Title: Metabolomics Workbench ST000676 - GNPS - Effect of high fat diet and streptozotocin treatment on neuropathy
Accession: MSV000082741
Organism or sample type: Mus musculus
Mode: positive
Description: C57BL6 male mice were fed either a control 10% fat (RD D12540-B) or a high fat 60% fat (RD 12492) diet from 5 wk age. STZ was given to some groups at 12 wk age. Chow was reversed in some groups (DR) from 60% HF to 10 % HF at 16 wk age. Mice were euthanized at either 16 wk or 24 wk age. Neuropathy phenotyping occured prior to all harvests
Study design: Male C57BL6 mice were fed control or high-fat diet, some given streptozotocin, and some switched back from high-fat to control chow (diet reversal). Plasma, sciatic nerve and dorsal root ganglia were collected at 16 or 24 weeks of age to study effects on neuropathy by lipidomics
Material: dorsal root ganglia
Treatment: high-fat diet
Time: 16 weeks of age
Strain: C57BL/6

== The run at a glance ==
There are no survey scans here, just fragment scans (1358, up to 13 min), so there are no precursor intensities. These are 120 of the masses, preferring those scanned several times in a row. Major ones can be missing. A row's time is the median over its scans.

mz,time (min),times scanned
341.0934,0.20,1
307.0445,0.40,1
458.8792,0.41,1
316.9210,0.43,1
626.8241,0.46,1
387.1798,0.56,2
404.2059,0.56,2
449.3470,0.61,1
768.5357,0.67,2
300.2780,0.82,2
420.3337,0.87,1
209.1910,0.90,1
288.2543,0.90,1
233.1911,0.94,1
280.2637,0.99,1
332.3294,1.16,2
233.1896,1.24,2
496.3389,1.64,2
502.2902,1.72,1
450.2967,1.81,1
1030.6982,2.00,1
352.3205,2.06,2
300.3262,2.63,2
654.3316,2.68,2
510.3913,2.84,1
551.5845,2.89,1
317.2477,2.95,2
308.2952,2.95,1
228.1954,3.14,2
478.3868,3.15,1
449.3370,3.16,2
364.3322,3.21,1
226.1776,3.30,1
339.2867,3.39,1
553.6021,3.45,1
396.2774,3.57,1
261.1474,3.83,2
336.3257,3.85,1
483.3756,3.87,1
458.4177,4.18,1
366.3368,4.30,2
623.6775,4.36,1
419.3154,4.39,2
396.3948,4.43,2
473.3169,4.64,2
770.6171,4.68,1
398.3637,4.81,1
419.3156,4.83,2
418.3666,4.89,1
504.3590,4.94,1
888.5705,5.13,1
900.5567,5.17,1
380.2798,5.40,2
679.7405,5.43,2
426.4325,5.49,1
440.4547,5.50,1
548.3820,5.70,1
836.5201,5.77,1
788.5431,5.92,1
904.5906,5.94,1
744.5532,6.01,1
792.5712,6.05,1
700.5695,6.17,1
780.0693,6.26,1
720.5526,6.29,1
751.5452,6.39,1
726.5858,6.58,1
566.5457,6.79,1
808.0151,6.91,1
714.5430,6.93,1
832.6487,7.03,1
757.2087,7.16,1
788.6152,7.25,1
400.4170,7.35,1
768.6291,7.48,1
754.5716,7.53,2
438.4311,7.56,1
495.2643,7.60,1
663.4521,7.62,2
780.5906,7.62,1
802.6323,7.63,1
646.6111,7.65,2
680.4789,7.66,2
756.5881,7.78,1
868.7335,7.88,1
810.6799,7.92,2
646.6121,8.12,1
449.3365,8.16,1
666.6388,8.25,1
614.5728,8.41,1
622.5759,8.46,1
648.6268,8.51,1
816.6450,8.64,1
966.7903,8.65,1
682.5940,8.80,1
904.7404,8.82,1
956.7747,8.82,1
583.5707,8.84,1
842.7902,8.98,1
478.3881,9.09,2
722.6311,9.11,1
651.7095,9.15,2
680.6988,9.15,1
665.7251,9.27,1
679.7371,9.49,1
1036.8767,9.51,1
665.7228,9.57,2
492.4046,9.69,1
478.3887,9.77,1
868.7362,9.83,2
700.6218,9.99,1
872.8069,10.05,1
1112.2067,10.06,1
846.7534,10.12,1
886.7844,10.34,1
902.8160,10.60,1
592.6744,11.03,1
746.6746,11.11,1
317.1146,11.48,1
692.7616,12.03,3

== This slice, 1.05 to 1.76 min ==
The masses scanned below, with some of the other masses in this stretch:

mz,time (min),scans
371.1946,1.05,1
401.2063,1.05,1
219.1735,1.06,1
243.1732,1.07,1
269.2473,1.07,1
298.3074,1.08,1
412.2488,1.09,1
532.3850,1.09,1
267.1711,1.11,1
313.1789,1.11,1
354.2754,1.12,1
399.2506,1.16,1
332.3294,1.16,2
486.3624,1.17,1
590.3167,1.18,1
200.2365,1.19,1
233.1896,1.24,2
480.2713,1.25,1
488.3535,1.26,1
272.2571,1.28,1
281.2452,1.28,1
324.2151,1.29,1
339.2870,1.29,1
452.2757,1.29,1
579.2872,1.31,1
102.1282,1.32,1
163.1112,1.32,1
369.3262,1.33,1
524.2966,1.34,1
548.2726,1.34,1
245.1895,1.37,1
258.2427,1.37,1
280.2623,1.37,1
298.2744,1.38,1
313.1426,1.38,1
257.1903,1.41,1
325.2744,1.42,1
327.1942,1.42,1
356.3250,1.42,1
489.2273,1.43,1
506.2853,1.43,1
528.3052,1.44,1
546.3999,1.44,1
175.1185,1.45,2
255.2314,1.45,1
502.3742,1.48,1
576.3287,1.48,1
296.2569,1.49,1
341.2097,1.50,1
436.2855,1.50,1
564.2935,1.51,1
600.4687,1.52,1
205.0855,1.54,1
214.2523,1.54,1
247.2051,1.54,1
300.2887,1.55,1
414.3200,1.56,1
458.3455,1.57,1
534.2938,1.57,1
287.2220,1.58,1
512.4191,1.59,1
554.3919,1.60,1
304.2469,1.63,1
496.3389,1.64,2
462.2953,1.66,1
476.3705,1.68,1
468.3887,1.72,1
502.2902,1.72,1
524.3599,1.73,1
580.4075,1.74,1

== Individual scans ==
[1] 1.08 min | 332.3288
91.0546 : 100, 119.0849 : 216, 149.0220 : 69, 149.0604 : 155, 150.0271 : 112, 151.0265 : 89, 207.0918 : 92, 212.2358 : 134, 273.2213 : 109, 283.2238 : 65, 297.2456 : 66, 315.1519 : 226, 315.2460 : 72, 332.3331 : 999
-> The ion is C23H42N+.

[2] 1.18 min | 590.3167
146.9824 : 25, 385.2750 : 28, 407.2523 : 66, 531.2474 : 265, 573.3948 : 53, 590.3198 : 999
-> Tentatively the lipid LPC 22:6 (C30H50NO7P, [M+Na]+). Estimated probability 0.63.
Annotated peaks:
- 146.9824 C2H5NaO4P+
- 385.2750 C25H37O3+
- 531.2474 C27H41NaO7P+ (loss of C3H9N)
- 590.3198 C30H50NNaO7P+ (precursor)

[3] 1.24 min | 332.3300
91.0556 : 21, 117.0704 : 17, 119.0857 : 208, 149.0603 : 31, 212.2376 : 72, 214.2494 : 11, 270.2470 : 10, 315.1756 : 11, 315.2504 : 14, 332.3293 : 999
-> The ion is C23H42N+. A better scan would help confirm this. Estimated probability 0.96.
Annotated peaks:
- 117.0704 C9H9+
- 119.0857 C9H11+
- 212.2376 C14H30N+
- 332.3293 C23H42N+ (precursor)

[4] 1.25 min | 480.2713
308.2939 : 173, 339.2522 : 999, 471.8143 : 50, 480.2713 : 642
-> Probably PE 17:1, C22H42NO8P, as [M+H]+. A better scan would help confirm this. Estimated probability 0.76.
Annotated peaks:
- 308.2939 C20H38NO+
- 339.2522 C20H35O4+
- 480.2713 C22H43NO8P+ (precursor)

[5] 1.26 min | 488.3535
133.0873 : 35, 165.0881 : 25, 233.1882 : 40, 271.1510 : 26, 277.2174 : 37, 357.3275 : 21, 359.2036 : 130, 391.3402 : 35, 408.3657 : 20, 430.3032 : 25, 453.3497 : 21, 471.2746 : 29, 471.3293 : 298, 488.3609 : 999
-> Ion formula probably C26H50NO7+. A better scan would help confirm this. Estimated probability 0.76.
Annotated peaks:
- 233.1882 C16H25O+
- 359.2036 C18H31O7+
- 391.3402 C22H47O5+ (loss of C4H3NO2)
- 471.3293 C26H47O7+ (loss of NH3)
- 488.3609 C26H50NO7+ (precursor)

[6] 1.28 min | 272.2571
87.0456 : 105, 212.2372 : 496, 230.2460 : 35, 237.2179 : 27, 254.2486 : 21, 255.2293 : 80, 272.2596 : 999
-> Ion formula probably C16H34NO2+. A better scan would help confirm this. Estimated probability 0.82.
Annotated peaks:
- 212.2372 C14H30N+ (loss of C2H4O2)
- 230.2460 C14H32NO+ (loss of C2H2O)
- 254.2486 C16H32NO+ (loss of H2O)
- 272.2596 C16H34NO2+ (precursor)

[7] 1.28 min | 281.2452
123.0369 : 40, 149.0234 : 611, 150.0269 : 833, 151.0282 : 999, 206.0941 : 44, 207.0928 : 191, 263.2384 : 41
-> Ion formula probably C18H33O2+. This ion alone may not settle the call. Much of the strong signal is not assigned to this ion.

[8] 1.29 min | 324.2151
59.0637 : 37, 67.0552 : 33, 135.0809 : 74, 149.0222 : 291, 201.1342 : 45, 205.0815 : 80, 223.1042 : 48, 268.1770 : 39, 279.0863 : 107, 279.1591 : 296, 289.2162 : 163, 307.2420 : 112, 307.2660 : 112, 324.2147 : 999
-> Ion formula probably C18H30NO4+. A better scan would help confirm this. Estimated probability 0.88.
Chance of each structure for C18H26O4 [M+NH4]+:
- Dipentyl phthalate, CCCCCOC(=O)c1ccccc1C(=O)OCCCCC: 0.07
- 1-O-butyl 4-O-hexyl benzene-1,4-dicarboxylate, CCCCCCOC(=O)c1ccc(C(=O)OCCCC)cc1: 0.04
- something else: 0.89
Annotated peaks:
- 67.0552 C5H7+
- 135.0809 C9H11O+
- 149.0222 C8H5O3+
- 279.1591 C16H23O4+ (loss of C2H7N)
- 324.2147 C18H30NO4+ (precursor)

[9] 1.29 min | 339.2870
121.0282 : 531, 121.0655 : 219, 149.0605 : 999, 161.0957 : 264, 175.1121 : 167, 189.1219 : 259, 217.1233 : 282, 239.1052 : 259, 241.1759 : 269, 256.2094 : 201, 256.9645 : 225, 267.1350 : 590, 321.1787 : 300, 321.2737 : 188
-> By mass alone: 121.0655 C8H9O+. Formula: undetermined. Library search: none.

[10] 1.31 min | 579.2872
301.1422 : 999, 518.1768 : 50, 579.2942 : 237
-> Ion formula probably C32H44NaO8+. A better scan would help confirm this. Estimated probability 0.75.

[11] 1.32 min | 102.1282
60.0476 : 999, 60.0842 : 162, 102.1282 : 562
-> Ion formula probably C6H16N+.

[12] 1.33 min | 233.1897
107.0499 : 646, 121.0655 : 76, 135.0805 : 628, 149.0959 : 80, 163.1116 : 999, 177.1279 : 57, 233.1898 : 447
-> The ion is C16H25O+. Estimated probability 0.99.
Annotated peaks:
- 107.0499 C7H7O+
- 121.0655 C8H9O+
- 135.0805 C9H11O+ (loss of C7H14)
- 149.0959 C10H13O+ (loss of C6H12)
- 163.1116 C11H15O+ (loss of C5H10)
- 177.1279 C12H17O+ (loss of C4H8)
- 233.1898 C16H25O+ (precursor)

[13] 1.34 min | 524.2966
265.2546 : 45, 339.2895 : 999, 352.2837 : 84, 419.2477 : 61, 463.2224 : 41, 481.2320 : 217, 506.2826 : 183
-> Ion formula probably C24H47NO9P+. A better scan would help confirm this. Estimated probability 0.79.
Annotated peaks:
- 339.2895 C21H39O3+
- 352.2837 C21H38NO3+

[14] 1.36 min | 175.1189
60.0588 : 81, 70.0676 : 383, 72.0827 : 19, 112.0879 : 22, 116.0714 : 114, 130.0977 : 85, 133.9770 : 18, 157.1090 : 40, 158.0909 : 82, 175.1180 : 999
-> Level 2: Arginine | C6H14N4O2 | [M+H]+ | N=C(N)NCCCC(N)C(=O)O. Belongs to Organic acids and derivatives / Carboxylic acids and derivatives.
Annotated peaks:
- 112.0879 C5H10N3+ (loss of CH5NO2)
- 116.0714 C5H10NO2+ from *CCCC(N)C(=O)O
- 130.0977 C5H12N3O+ (loss of CH3NO)
- 157.1090 C6H13N4O+ (loss of H2O)
- 175.1180 C6H15N4O2+ (precursor)

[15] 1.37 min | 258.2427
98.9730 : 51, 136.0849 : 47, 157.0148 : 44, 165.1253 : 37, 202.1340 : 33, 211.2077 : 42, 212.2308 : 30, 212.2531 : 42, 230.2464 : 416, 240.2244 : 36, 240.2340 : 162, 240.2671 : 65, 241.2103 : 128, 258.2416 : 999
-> Likely formula C15H31NO2 ([M+H]+, ion C15H32NO2+).

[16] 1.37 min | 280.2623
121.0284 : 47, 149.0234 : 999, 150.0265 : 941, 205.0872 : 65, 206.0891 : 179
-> The ion is C18H34NO+. This ion alone may not settle the call. Much of the strong signal is not assigned to this ion.

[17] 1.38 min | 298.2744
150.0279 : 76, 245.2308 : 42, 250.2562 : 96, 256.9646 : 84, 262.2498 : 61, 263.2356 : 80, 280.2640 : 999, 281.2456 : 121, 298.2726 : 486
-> Likely formula C18H35NO2 ([M+H]+, ion C18H36NO2+). Estimated probability 0.93.
Annotated peaks:
- 263.2356 C18H31O+ (loss of H2O + NH3)
- 280.2640 C18H34NO+ (loss of H2O)
- 281.2456 C18H33O2+ (loss of NH3)
- 298.2726 C18H36NO2+ (precursor)

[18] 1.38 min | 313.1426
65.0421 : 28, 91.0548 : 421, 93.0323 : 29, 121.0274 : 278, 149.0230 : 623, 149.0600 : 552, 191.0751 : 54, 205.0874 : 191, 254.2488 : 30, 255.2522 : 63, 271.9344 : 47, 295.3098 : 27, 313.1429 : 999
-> Tentatively Benzyl butyl phthalate, CCCCOC(=O)c1ccccc1C(=O)OCc1ccccc1 or a related isomer (C19H20O4, [M+H]+). Estimated probability 0.66. Class: Benzene and substituted derivatives.
Annotated peaks:
- 91.0548 C7H7+
- 93.0323 C6H5O+
- 121.0274 C7H5O2+
- 149.0230 C8H5O3+
- 149.0600 C9H9O2+
- 313.1429 C19H21O4+ (precursor)

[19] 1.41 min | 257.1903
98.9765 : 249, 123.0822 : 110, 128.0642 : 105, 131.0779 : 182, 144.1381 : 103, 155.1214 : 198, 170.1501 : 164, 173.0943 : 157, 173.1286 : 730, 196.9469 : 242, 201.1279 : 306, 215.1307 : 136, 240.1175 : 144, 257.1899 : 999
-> Ion formula probably C18H25O+.

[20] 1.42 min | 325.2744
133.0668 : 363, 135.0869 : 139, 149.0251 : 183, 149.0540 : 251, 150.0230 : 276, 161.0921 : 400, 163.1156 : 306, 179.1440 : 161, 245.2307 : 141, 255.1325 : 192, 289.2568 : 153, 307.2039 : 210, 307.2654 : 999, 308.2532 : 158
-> Ion formula probably C20H37O3+.

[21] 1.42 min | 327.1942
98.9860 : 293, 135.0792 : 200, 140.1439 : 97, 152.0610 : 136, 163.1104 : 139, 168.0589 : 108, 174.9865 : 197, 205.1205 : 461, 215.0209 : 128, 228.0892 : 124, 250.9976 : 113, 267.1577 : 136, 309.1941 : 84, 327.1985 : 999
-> By mass alone: 140.1439 C9H18N+. Formula: undetermined. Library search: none.

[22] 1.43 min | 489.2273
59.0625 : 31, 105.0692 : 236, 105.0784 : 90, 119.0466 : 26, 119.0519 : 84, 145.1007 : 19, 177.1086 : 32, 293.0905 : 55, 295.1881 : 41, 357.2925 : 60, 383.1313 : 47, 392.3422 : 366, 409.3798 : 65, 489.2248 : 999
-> By mass alone: 145.1007 C11H13+, 105.0692 C8H9+. Formula: undetermined. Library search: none.

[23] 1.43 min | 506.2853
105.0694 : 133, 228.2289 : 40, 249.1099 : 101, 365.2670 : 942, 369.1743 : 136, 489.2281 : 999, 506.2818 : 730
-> Precursor loses C2H8NO4P to 365.2670. By mass alone: 105.0694 C8H9+. Formula: undetermined. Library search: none.

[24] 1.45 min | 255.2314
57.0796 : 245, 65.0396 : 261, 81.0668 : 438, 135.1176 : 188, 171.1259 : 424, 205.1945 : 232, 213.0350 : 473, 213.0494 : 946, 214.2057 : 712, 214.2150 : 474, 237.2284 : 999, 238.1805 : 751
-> Ion formula probably C16H31O2+. A better scan would help confirm this.

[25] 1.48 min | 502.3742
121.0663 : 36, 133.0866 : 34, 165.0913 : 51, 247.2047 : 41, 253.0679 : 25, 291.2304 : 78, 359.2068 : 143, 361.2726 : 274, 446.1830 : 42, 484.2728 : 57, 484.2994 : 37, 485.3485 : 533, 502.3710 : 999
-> Tentatively CCCCCCCCCc1ccc(OCCOCCOCCOCCOCCOCCO)cc1 or a related isomer (C27H48O7, [M+NH4]+). Estimated probability 0.52.
Chance of each structure for C27H48O7 [M+NH4]+:
- CCCCCCCCCc1ccc(OCCOCCOCCOCCOCCOCCO)cc1: 0.37
- CCCCCCC(C)(C)c1ccc(OCCOCCOCCOCCOCCOCCO)cc1: 0.05
- CCC(C)CCC(CC)c1ccc(OCCOCCOCCOCCOCCOCCO)cc1: 0.04
- CCCCCC(C)(CC)c1ccc(OCCOCCOCCOCCOCCOCCO)cc1: 0.03
- something else: 0.51
Annotated peaks:
- 165.0913 C10H13O2+
- 247.2047 C17H27O+
- 359.2068 C18H31O7+
- 485.3485 C27H49O7+ (loss of NH3)
- 502.3710 C27H52NO7+ (precursor)

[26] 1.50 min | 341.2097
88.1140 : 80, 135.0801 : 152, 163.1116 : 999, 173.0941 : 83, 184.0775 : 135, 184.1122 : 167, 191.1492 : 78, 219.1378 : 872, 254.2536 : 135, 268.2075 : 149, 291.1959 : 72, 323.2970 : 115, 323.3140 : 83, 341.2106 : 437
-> Ion formula probably C22H29O3+. A better scan would help confirm this. Estimated probability 0.88.
Annotated peaks:
- 135.0801 C9H11O+
- 163.1116 C11H15O+
- 219.1378 C14H19O2+
- 291.1959 C18H27O3+ (loss of C4H2)
- 341.2106 C22H29O3+ (precursor)

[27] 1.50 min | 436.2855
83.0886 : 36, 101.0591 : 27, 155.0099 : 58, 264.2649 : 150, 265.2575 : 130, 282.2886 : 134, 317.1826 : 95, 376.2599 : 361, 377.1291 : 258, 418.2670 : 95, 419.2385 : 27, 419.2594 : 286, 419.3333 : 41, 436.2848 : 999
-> Ion formula probably C28H38NO3+. A better scan would help confirm this.

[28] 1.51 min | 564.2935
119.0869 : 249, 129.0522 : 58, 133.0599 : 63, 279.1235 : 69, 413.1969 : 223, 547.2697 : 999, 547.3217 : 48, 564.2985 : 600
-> Ion formula probably C33H42NO7+. Estimated probability 0.57.
Annotated peaks:
- 279.1235 C15H19O5+
- 413.1969 C24H29O6+
- 547.2697 C33H39O7+ (loss of NH3)
- 564.2985 C33H42NO7+ (precursor)

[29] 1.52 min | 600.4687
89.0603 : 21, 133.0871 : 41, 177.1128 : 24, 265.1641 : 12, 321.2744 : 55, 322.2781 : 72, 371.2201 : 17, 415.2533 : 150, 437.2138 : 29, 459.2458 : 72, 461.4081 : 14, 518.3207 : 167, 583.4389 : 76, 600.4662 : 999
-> The ion is C30H66NO10+.

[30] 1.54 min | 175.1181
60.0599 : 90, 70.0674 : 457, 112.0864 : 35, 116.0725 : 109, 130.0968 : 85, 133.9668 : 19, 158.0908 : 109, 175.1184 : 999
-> The ion is C6H15N4O2+. A better scan would help confirm this.

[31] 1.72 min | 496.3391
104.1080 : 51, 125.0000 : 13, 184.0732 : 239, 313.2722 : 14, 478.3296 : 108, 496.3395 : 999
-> [M+H]+ of LPC 16:0, C24H50NO7P (rule-based lipid annotation). Branching and the place of the chain on the backbone are not determined.
Annotated peaks:
- 104.1080 C5H14NO+
- 125.0000 C2H6O4P+
- 184.0732 C5H15NO4P+
- 313.2722 C19H37O3+
- 478.3296 C24H49NO6P+ (loss of H2O)
- 496.3395 C24H51NO7P+ (precursor)

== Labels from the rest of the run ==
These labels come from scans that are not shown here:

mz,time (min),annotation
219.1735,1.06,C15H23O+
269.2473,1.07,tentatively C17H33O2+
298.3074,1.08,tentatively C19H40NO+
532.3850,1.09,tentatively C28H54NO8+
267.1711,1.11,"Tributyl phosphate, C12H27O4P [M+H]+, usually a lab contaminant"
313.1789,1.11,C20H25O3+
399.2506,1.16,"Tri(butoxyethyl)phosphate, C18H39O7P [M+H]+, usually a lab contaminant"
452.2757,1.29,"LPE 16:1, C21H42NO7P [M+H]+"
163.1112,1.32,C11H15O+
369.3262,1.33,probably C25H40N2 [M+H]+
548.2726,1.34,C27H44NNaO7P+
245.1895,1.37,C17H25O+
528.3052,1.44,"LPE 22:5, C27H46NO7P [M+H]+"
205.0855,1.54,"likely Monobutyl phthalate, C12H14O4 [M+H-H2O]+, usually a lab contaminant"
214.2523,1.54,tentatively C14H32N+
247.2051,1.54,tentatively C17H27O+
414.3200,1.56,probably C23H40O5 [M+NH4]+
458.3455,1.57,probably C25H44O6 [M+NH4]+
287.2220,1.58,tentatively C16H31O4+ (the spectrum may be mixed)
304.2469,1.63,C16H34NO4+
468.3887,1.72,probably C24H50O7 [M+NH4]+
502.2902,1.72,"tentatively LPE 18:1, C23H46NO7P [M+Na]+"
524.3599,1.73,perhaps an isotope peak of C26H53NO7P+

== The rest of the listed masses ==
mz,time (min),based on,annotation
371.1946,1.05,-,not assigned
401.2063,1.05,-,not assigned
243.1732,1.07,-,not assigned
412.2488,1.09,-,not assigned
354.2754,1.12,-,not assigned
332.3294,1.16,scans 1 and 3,probably C23H42N+
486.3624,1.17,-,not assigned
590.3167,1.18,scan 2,"tentatively LPC 22:6, C30H50NO7P [M+Na]+"
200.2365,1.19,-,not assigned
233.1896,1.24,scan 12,C16H25O+
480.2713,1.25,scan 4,"likely PE 17:1, C22H42NO8P [M+H]+"
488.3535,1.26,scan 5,tentatively C26H50NO7+
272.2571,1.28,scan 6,tentatively C16H34NO2+
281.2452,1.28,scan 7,tentatively C18H33O2+ (the spectrum may be mixed)
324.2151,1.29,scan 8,tentatively C18H30NO4+
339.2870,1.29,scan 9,not assigned
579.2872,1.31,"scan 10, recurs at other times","tentatively C32H44NaO8+ (perhaps background, or a peak's tail)"
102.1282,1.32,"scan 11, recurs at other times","tentatively C6H16N+ (perhaps background, or a peak's tail)"
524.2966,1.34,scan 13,tentatively C24H47NO9P+
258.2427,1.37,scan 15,probably C15H31NO2 [M+H]+
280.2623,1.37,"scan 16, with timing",probably [M+H-H2O]+ of the molecule that gives 298.2744 (C18H35NO2)
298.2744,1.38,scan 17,probably C18H35NO2 [M+H]+
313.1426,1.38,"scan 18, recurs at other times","tentatively Benzyl butyl phthalate or an isomer, C19H20O4 [M+H]+, usually a lab contaminant (perhaps background, or a peak's tail)"
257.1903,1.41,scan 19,tentatively C18H25O+
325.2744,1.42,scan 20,tentatively C20H37O3+
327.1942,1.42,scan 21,not assigned
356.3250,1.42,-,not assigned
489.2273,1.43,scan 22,not assigned
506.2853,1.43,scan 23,not assigned
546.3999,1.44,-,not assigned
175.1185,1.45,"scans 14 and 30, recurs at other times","putatively Arginine, C6H14N4O2 [M+H]+ (perhaps background, or a peak's tail)"
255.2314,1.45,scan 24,tentatively C16H31O2+
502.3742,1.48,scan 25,"tentatively CCCCCCCCCc1ccc(OCCOCCOCCOCCOCCOCCO)cc1 or an isomer, C27H48O7 [M+NH4]+, usually a lab contaminant"
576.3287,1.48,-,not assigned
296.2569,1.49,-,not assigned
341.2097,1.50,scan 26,tentatively C22H29O3+
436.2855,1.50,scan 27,tentatively C28H38NO3+
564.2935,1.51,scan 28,tentatively C33H42NO7+
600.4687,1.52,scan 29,probably C30H66NO10+
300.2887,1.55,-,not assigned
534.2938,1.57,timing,probably [M+K]+ of the molecule that gives 496.3389 (LPC 16:0)
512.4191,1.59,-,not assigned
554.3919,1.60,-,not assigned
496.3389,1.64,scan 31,"LPC 16:0, C24H50NO7P [M+H]+"
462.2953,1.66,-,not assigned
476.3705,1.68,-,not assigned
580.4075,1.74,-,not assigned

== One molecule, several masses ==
- At 1.38 min, 2 masses probably come from one molecule, C18H35NO2: 298.2744 [M+H]+ and 280.2623 [M+H-H2O]+.
- At 1.64 min, 2 masses probably come from one molecule, LPC 16:0 (C24H50NO7P): 496.3389 [M+H]+ and 534.2938 [M+K]+.